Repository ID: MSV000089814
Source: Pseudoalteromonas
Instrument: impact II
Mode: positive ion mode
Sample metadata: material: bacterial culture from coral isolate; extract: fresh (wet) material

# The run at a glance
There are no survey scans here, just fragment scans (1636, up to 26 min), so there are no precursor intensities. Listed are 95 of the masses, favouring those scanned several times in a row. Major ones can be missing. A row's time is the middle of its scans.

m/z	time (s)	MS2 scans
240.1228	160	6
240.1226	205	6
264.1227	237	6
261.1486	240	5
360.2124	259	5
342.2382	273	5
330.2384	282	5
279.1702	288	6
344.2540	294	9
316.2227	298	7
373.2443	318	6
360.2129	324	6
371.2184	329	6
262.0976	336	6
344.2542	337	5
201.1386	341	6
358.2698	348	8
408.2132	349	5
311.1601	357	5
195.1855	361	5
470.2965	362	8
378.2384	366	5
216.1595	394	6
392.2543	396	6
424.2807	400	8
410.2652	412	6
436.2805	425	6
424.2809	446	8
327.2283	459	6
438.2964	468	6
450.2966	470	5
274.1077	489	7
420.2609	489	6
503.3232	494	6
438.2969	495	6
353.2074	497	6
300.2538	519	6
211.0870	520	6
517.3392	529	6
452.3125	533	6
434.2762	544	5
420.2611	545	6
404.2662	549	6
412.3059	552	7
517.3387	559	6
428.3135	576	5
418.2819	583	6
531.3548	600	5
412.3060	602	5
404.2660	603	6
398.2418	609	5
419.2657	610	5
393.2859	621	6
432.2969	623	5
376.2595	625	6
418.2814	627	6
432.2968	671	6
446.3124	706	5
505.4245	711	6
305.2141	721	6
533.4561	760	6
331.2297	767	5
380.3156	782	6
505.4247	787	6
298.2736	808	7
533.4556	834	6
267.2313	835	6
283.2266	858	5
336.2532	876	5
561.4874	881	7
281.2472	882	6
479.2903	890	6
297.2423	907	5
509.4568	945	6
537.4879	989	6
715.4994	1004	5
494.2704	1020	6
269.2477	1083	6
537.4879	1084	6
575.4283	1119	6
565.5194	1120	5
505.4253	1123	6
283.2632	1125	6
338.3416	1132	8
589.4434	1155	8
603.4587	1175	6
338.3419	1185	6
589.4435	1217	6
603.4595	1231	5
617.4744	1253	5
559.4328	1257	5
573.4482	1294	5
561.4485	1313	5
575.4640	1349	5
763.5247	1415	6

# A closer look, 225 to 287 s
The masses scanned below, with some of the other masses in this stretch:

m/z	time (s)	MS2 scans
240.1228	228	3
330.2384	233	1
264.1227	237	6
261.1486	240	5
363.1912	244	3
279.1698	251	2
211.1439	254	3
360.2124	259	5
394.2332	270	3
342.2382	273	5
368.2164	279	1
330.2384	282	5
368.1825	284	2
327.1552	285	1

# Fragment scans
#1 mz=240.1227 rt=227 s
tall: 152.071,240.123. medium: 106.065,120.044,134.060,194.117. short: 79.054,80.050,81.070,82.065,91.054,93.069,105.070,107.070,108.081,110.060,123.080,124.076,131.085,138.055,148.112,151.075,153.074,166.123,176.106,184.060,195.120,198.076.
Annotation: Likely formula C12H17NO4 ([M+H]+, ion C12H18NO4+). Confidence 0.92.
Peak assignments:
- 79.054 = C6H7+
- 80.050 = C5H6N+
- 81.070 = C6H9+
- 82.065 = C5H8N+
- 91.054 = C7H7+
- 93.069 = C7H9+
- 105.070 = C8H9+
- 106.065 = C7H8N+
- 108.081 = C7H10N+
- 110.060 = C6H8NO+
- 120.044 = C7H6NO+
- 123.080 = C8H11O+
- 124.076 = C7H10NO+
- 131.085 = C10H11+
- 134.060 = C8H8NO+
- 138.055 = C7H8NO2+
- 148.112 = C10H14N+ loss of C2H4O4
- 151.075 = C9H11O2+ loss of C3H7NO2
- 152.071 = C8H10NO2+ loss of C4H8O2
- 166.123 = C10H16NO+ loss of C2H2O3
- 176.106 = C11H14NO+ loss of CH2O2 + H2O
- 184.060 = C8H10NO4+ loss of C4H8
- 194.117 = C11H16NO2+ loss of CH2O2
- 198.076 = C9H12NO4+ loss of C3H6
- 240.123 = precursor
Possible structures for C12H17NO4 [M+H]+ (probability):
- CC1=C(C(=O)O)C(C(C)C)C(C(=O)O)=C(C)N1, p=0.15
- CCCC1C(C(=O)O)=C(C)NC(C)=C1C(=O)O, p=0.10
- something else, p=0.75

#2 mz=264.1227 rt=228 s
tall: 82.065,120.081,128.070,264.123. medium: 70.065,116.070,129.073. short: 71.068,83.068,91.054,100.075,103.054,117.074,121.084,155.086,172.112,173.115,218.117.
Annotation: Likely formula C14H17NO4 ([M+H]+, ion C14H18NO4+). Confidence 0.99. Likely class: Carboxylic acids and derivatives.
Peak assignments:
- 70.065 = C4H8N+
- 82.065 = C5H8N+
- 116.070 = C5H10NO2+
- 120.081 = C8H10N+
- 128.070 = C6H10NO2+
- 172.112 = C12H14N+ loss of C2H4O4
- 218.117 = C13H16NO2+ loss of CH2O2
- 264.123 = precursor
Possible structures for C14H17NO4 [M+H]+ (probability):
- O=C(O)C(CN1CCCC1C(=O)O)c1ccccc1 (in silico), p=0.09
- O=C(O)C1CCCN1C(Cc1ccccc1)C(=O)O, p=0.04
- something else, p=0.87

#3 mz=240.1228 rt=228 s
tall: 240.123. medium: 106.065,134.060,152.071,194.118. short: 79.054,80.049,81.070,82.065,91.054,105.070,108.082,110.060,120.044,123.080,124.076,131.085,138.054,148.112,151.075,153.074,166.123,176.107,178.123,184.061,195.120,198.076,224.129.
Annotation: Likely formula C12H17NO4 ([M+H]+, ion C12H18NO4+). Confidence 0.92.
Peak assignments:
- 79.054 = C6H7+
- 80.049 = C5H6N+
- 81.070 = C6H9+
- 82.065 = C5H8N+
- 91.054 = C7H7+
- 105.070 = C8H9+
- 106.065 = C7H8N+
- 110.060 = C6H8NO+
- 120.044 = C7H6NO+
- 123.080 = C8H11O+
- 124.076 = C7H10NO+
- 131.085 = C10H11+
- 134.060 = C8H8NO+
- 138.054 = C7H8NO2+
- 148.112 = C10H14N+ loss of C2H4O4
- 151.075 = C9H11O2+ loss of C3H7NO2
- 152.071 = C8H10NO2+ loss of C4H8O2
- 166.123 = C10H16NO+ loss of C2H2O3
- 176.107 = C11H14NO+ loss of CH2O2 + H2O
- 178.123 = C11H16NO+ loss of CH2O3
- 184.061 = C8H10NO4+ loss of C4H8
- 194.118 = C11H16NO2+ loss of CH2O2
- 198.076 = C9H12NO4+ loss of C3H6
- 240.123 = precursor
Possible structures for C12H17NO4 [M+H]+ (probability):
- CC1=C(C(=O)O)C(C(C)C)C(C(=O)O)=C(C)N1, p=0.15
- CCCC1C(C(=O)O)=C(C)NC(C)=C1C(=O)O, p=0.10
- something else, p=0.75

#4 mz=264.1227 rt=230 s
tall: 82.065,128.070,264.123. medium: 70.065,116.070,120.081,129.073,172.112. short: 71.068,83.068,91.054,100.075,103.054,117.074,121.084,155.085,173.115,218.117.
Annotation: Likely formula C14H17NO4 ([M+H]+, ion C14H18NO4+). Confidence 0.99. Likely class: Carboxylic acids and derivatives.
Peak assignments:
- 70.065 = C4H8N+
- 82.065 = C5H8N+
- 116.070 = C5H10NO2+
- 120.081 = C8H10N+
- 128.070 = C6H10NO2+
- 172.112 = C12H14N+ loss of C2H4O4
- 218.117 = C13H16NO2+ loss of CH2O2
- 264.123 = precursor
Possible structures for C14H17NO4 [M+H]+ (probability):
- O=C(O)C(CN1CCCC1C(=O)O)c1ccccc1 (in silico), p=0.09
- O=C(O)C1CCCN1C(Cc1ccccc1)C(=O)O, p=0.04
- something else, p=0.87

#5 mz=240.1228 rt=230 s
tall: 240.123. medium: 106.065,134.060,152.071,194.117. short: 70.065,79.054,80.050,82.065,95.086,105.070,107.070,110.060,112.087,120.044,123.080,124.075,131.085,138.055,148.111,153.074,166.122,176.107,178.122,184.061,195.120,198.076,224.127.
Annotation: Likely formula C12H17NO4 ([M+H]+, ion C12H18NO4+). Confidence 0.92.
Peak assignments:
- 70.065 = C4H8N+
- 79.054 = C6H7+
- 80.050 = C5H6N+
- 82.065 = C5H8N+
- 95.086 = C7H11+
- 105.070 = C8H9+
- 106.065 = C7H8N+
- 110.060 = C6H8NO+
- 120.044 = C7H6NO+
- 123.080 = C8H11O+
- 124.075 = C7H10NO+
- 131.085 = C10H11+
- 134.060 = C8H8NO+
- 138.055 = C7H8NO2+
- 148.111 = C10H14N+ loss of C2H4O4
- 152.071 = C8H10NO2+ loss of C4H8O2
- 166.122 = C10H16NO+ loss of C2H2O3
- 176.107 = C11H14NO+ loss of CH2O2 + H2O
- 178.122 = C11H16NO+ loss of CH2O3
- 184.061 = C8H10NO4+ loss of C4H8
- 194.117 = C11H16NO2+ loss of CH2O2
- 198.076 = C9H12NO4+ loss of C3H6
- 240.123 = precursor
Possible structures for C12H17NO4 [M+H]+ (probability):
- CC1=C(C(=O)O)C(C(C)C)C(C(=O)O)=C(C)N1, p=0.15
- CCCC1C(C(=O)O)=C(C)NC(C)=C1C(=O)O, p=0.10
- something else, p=0.75

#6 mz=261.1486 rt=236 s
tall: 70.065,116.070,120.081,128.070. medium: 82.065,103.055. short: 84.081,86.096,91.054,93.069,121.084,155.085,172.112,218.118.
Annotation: By mass alone: 82.065 C5H8N+, 70.065 C4H8N+. Commonly read as 70.065 (proline immonium), though other structures fit. No formula scored well. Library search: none.

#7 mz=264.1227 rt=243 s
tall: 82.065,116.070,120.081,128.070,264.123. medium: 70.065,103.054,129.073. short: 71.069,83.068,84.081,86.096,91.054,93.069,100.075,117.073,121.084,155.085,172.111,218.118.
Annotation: Likely formula C14H17NO4 ([M+H]+, ion C14H18NO4+). Confidence 0.99. Likely class: Carboxylic acids and derivatives.
Peak assignments:
- 70.065 = C4H8N+
- 82.065 = C5H8N+
- 103.054 = C8H7+
- 116.070 = C5H10NO2+
- 120.081 = C8H10N+
- 128.070 = C6H10NO2+
- 172.111 = C12H14N+ loss of C2H4O4
- 264.123 = precursor
Possible structures for C14H17NO4 [M+H]+ (probability):
- O=C(O)C(CN1CCCC1C(=O)O)c1ccccc1 (in silico), p=0.09
- O=C(O)C1CCCN1C(Cc1ccccc1)C(=O)O, p=0.04
- something else, p=0.87

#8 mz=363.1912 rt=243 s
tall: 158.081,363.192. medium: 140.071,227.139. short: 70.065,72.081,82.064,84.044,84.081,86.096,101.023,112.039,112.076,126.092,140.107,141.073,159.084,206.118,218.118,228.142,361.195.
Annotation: Likely formula C19H26N2O5 ([M+H]+, ion C19H27N2O5+). Confidence 0.86.
Peak assignments:
- 86.096 = C5H12N+
- 112.039 = C5H6NO2+
- 140.071 = C7H10NO2+
- 140.107 = C8H14NO+
- 158.081 = C7H12NO3+
- 227.139 = C11H19N2O3+
- 363.192 = precursor

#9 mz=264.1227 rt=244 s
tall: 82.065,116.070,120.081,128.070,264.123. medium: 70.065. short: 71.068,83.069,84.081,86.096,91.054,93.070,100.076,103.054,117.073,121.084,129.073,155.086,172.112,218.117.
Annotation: Likely formula C14H17NO4 ([M+H]+, ion C14H18NO4+). Confidence 0.99. Likely class: Carboxylic acids and derivatives.
Peak assignments:
- 70.065 = C4H8N+
- 82.065 = C5H8N+
- 103.054 = C8H7+
- 116.070 = C5H10NO2+
- 120.081 = C8H10N+
- 128.070 = C6H10NO2+
- 172.112 = C12H14N+ loss of C2H4O4
- 264.123 = precursor
Possible structures for C14H17NO4 [M+H]+ (probability):
- O=C(O)C(CN1CCCC1C(=O)O)c1ccccc1 (in silico), p=0.09
- O=C(O)C1CCCN1C(Cc1ccccc1)C(=O)O, p=0.04
- something else, p=0.87

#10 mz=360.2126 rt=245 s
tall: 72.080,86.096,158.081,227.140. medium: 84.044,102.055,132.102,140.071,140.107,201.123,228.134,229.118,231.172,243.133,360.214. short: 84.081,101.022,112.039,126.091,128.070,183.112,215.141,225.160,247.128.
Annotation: Likely formula C16H29N3O6 ([M+H]+, ion C16H30N3O6+). Confidence 0.99.
Peak assignments:
- 72.080 = C4H10N+
- 84.044 = C4H6NO+
- 84.081 = C5H10N+
- 86.096 = C5H12N+
- 102.055 = C4H8NO2+
- 112.039 = C5H6NO2+
- 126.091 = C7H12NO+
- 128.070 = C6H10NO2+
- 132.102 = C6H14NO2+
- 140.071 = C7H10NO2+
- 140.107 = C8H14NO+
- 158.081 = C7H12NO3+
- 183.112 = C9H15N2O2+
- 201.123 = C9H17N2O3+
- 225.160 = C12H21N2O2+
- 227.140 = C11H19N2O3+
- 228.134 = C10H18N3O3+
- 229.118 = C10H17N2O4+
- 231.172 = C14H21N3+•
- 243.133 = C11H19N2O4+
- 247.128 = C10H19N2O5+
- 360.214 = precursor

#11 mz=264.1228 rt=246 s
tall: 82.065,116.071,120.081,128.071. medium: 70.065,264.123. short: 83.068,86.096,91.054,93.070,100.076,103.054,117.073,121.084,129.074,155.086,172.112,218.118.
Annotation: Likely formula C14H17NO4 ([M+H]+, ion C14H18NO4+). Confidence 0.99. Likely class: Carboxylic acids and derivatives.
Peak assignments:
- 70.065 = C4H8N+
- 82.065 = C5H8N+
- 103.054 = C8H7+
- 116.071 = C5H10NO2+
- 120.081 = C8H10N+
- 128.071 = C6H10NO2+
- 172.112 = C12H14N+ loss of C2H4O4
- 264.123 = precursor
Possible structures for C14H17NO4 [M+H]+ (probability):
- O=C(O)C(CN1CCCC1C(=O)O)c1ccccc1 (in silico), p=0.09
- O=C(O)C1CCCN1C(Cc1ccccc1)C(=O)O, p=0.04
- something else, p=0.87

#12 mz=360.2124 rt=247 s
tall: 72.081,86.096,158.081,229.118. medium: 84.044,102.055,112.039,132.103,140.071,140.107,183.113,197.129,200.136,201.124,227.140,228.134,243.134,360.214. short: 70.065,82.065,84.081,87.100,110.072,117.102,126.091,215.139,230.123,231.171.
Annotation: Likely formula C16H29N3O6 ([M+H]+, ion C16H30N3O6+). Confidence 0.99.
Peak assignments:
- 70.065 = C4H8N+
- 72.081 = C4H10N+
- 82.065 = C5H8N+
- 84.044 = C4H6NO+
- 84.081 = C5H10N+
- 86.096 = C5H12N+
- 102.055 = C4H8NO2+
- 110.072 = C5H8N3+
- 112.039 = C5H6NO2+
- 117.102 = C5H13N2O+
- 126.091 = C7H12NO+
- 132.103 = C6H14NO2+
- 140.071 = C7H10NO2+
- 140.107 = C8H14NO+
- 158.081 = C7H12NO3+
- 183.113 = C9H15N2O2+
- 197.129 = C10H17N2O2+
- 201.124 = C9H17N2O3+
- 215.139 = C10H19N2O3+
- 227.140 = C11H19N2O3+
- 228.134 = C10H18N3O3+
- 229.118 = C10H17N2O4+
- 231.171 = C11H23N2O3+
- 243.134 = C11H19N2O4+
- 360.214 = precursor

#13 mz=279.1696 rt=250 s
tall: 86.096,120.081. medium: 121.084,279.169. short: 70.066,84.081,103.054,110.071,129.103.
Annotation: Tentatively H-Phe-Leu-OH, CC(C)CC(NC(=O)C(N)Cc1ccccc1)C(=O)O or a related isomer (C15H22N2O3, [M+H]+). Confidence 0.54. Likely class: Carboxylic acids and derivatives.
Peak assignments:
- 70.066 = C4H8N+
- 84.081 = C5H10N+
- 86.096 = C5H12N+
- 103.054 = C8H7+
- 120.081 = C8H10N+
- 129.103 = C6H13N2O+
- 279.169 = precursor

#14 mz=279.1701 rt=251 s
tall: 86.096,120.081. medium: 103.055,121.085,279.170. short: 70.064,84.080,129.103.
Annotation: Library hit: H-Leu-Phe-OH; C15H22N2O3; [M+H]+; N(C(=O)C(N)CC(C)C)C(Cc1ccccc1)C(=O)O. Could also be H-Phe-Leu-OH (CC(C)CC(NC(=O)C(N)Cc1ccccc1)C(=O)O).
Peak assignments:
- 84.080 = C5H10N+
- 86.096 = C5H12N+
- 103.055 = C8H7+
- 120.081 = C8H10N+
- 279.170 = precursor

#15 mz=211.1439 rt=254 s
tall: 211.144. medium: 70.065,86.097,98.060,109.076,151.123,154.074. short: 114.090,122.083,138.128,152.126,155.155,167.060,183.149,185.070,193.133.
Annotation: Tentatively Cyclo(proline-leucine), CC(C)CC1NC(=O)C2CCCN2C1=O or a related isomer (C11H18N2O2, [M+H]+). Confidence 0.57. Likely class: Carboxylic acids and derivatives.
Peak assignments:
- 70.065 = C4H8N+
- 86.097 = C5H12N+
- 98.060 = C5H8NO+
- 109.076 = C6H9N2+
- 114.090 = C6H12NO+ loss of C5H7NO
- 122.083 = C7H10N2+•
- 138.128 = C9H16N+ loss of C2H3NO2
- 151.123 = C9H15N2+ loss of C2H4O2
- 154.074 = C7H10N2O2+•
- 183.149 = C10H19N2O+ loss of CO
- 193.133 = C11H17N2O+ loss of H2O
- 211.144 = precursor

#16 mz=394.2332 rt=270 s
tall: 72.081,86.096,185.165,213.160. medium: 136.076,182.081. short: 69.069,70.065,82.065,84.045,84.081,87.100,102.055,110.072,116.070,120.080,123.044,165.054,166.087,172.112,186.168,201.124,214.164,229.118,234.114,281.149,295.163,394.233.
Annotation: Tentatively Leu-Val-Tyr, CC(C)CC(N)C(=O)NC(C(=O)NC(Cc1ccc(O)cc1)C(=O)O)C(C)C or a related isomer (C20H31N3O5, [M+H]+). Confidence 0.52.
Peak assignments:
- 72.081 = C4H10N+
- 86.096 = C5H12N+
- 120.080 = C8H10N+
- 136.076 = C8H10NO+
- 165.054 = C9H9O3+
- 182.081 = C9H12NO3+
- 185.165 = C10H21N2O+
- 213.160 = C11H21N2O2+
- 281.149 = C14H21N2O4+
- 394.233 = precursor
Possible structures for C20H31N3O5 [M+H]+ (probability):
- Leu-Val-Tyr, CC(C)CC(N)C(=O)NC(C(=O)NC(Cc1ccc(O)cc1)C(=O)O)C(C)C, p=0.41
- Ile-Val-Tyr, CCC(C)C(N)C(=O)NC(C(=O)NC(Cc1ccc(O)cc1)C(=O)O)C(C)C, p=0.12
- something else, p=0.47

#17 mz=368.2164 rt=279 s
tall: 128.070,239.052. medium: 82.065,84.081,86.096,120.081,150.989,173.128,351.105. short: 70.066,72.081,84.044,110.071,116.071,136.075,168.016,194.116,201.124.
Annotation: By mass alone: 128.070 C6H10NO2+, 120.081 C8H10N+, 110.071 C5H8N3+, 86.096 C5H12N+, 84.081 C5H10N+, 84.044 C4H6NO+, 82.065 C5H8N+, 72.081 C4H10N+. Commonly read as 86.096 (leucine or isoleucine immonium), though other structures fit. No formula scored well. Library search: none.

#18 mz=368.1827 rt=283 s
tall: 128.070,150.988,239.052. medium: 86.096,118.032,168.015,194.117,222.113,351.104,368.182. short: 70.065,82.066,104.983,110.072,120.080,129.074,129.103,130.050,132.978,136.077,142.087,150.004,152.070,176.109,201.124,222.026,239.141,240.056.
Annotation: By mass alone: 129.103 C6H13N2O+, 128.070 C6H10NO2+, 120.080 C8H10N+, 86.096 C5H12N+, 82.066 C5H8N+. No formula scored well. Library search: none.

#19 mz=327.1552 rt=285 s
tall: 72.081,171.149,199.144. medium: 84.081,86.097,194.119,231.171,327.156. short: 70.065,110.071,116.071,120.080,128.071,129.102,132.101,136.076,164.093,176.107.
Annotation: Formula candidates: C15H23N2O6+ 0.73. Top candidate: [M+H]+ of C15H22N2O6. Under C15H23N2O6+: peaks explained: 199.144 C10H19N2O2+, 176.107 C11H14NO+, 171.149 C9H19N2O+, 132.101 C6H14NO2+, 129.102 C6H13N2O+, 128.071 C6H10NO2+, 120.080 C8H10N+, 116.071 C5H10NO2+, 86.097 C5H12N+, 84.081 C5H10N+, 72.081 C4H10N+, 70.065 C4H8N+. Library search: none.

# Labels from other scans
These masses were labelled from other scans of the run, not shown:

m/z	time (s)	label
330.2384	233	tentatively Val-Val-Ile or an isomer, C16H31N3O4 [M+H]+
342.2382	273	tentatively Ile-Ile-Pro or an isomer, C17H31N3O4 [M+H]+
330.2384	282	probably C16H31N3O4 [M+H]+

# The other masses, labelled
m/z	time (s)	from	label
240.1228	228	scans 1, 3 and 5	probably C12H17NO4 [M+H]+
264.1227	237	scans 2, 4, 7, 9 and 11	probably C14H17NO4 [M+H]+
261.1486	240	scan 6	unknown
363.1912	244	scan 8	probably C19H26N2O5 [M+H]+
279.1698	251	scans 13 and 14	putatively H-Leu-Phe-OH or an isomer, C15H22N2O3 [M+H]+
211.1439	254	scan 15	tentatively Cyclo(proline-leucine) or an isomer, C11H18N2O2 [M+H]+
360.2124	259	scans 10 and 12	probably C16H29N3O6 [M+H]+
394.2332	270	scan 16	tentatively Leu-Val-Tyr or an isomer, C20H31N3O5 [M+H]+
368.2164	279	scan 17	unknown
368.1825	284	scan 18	unknown
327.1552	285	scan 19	unknown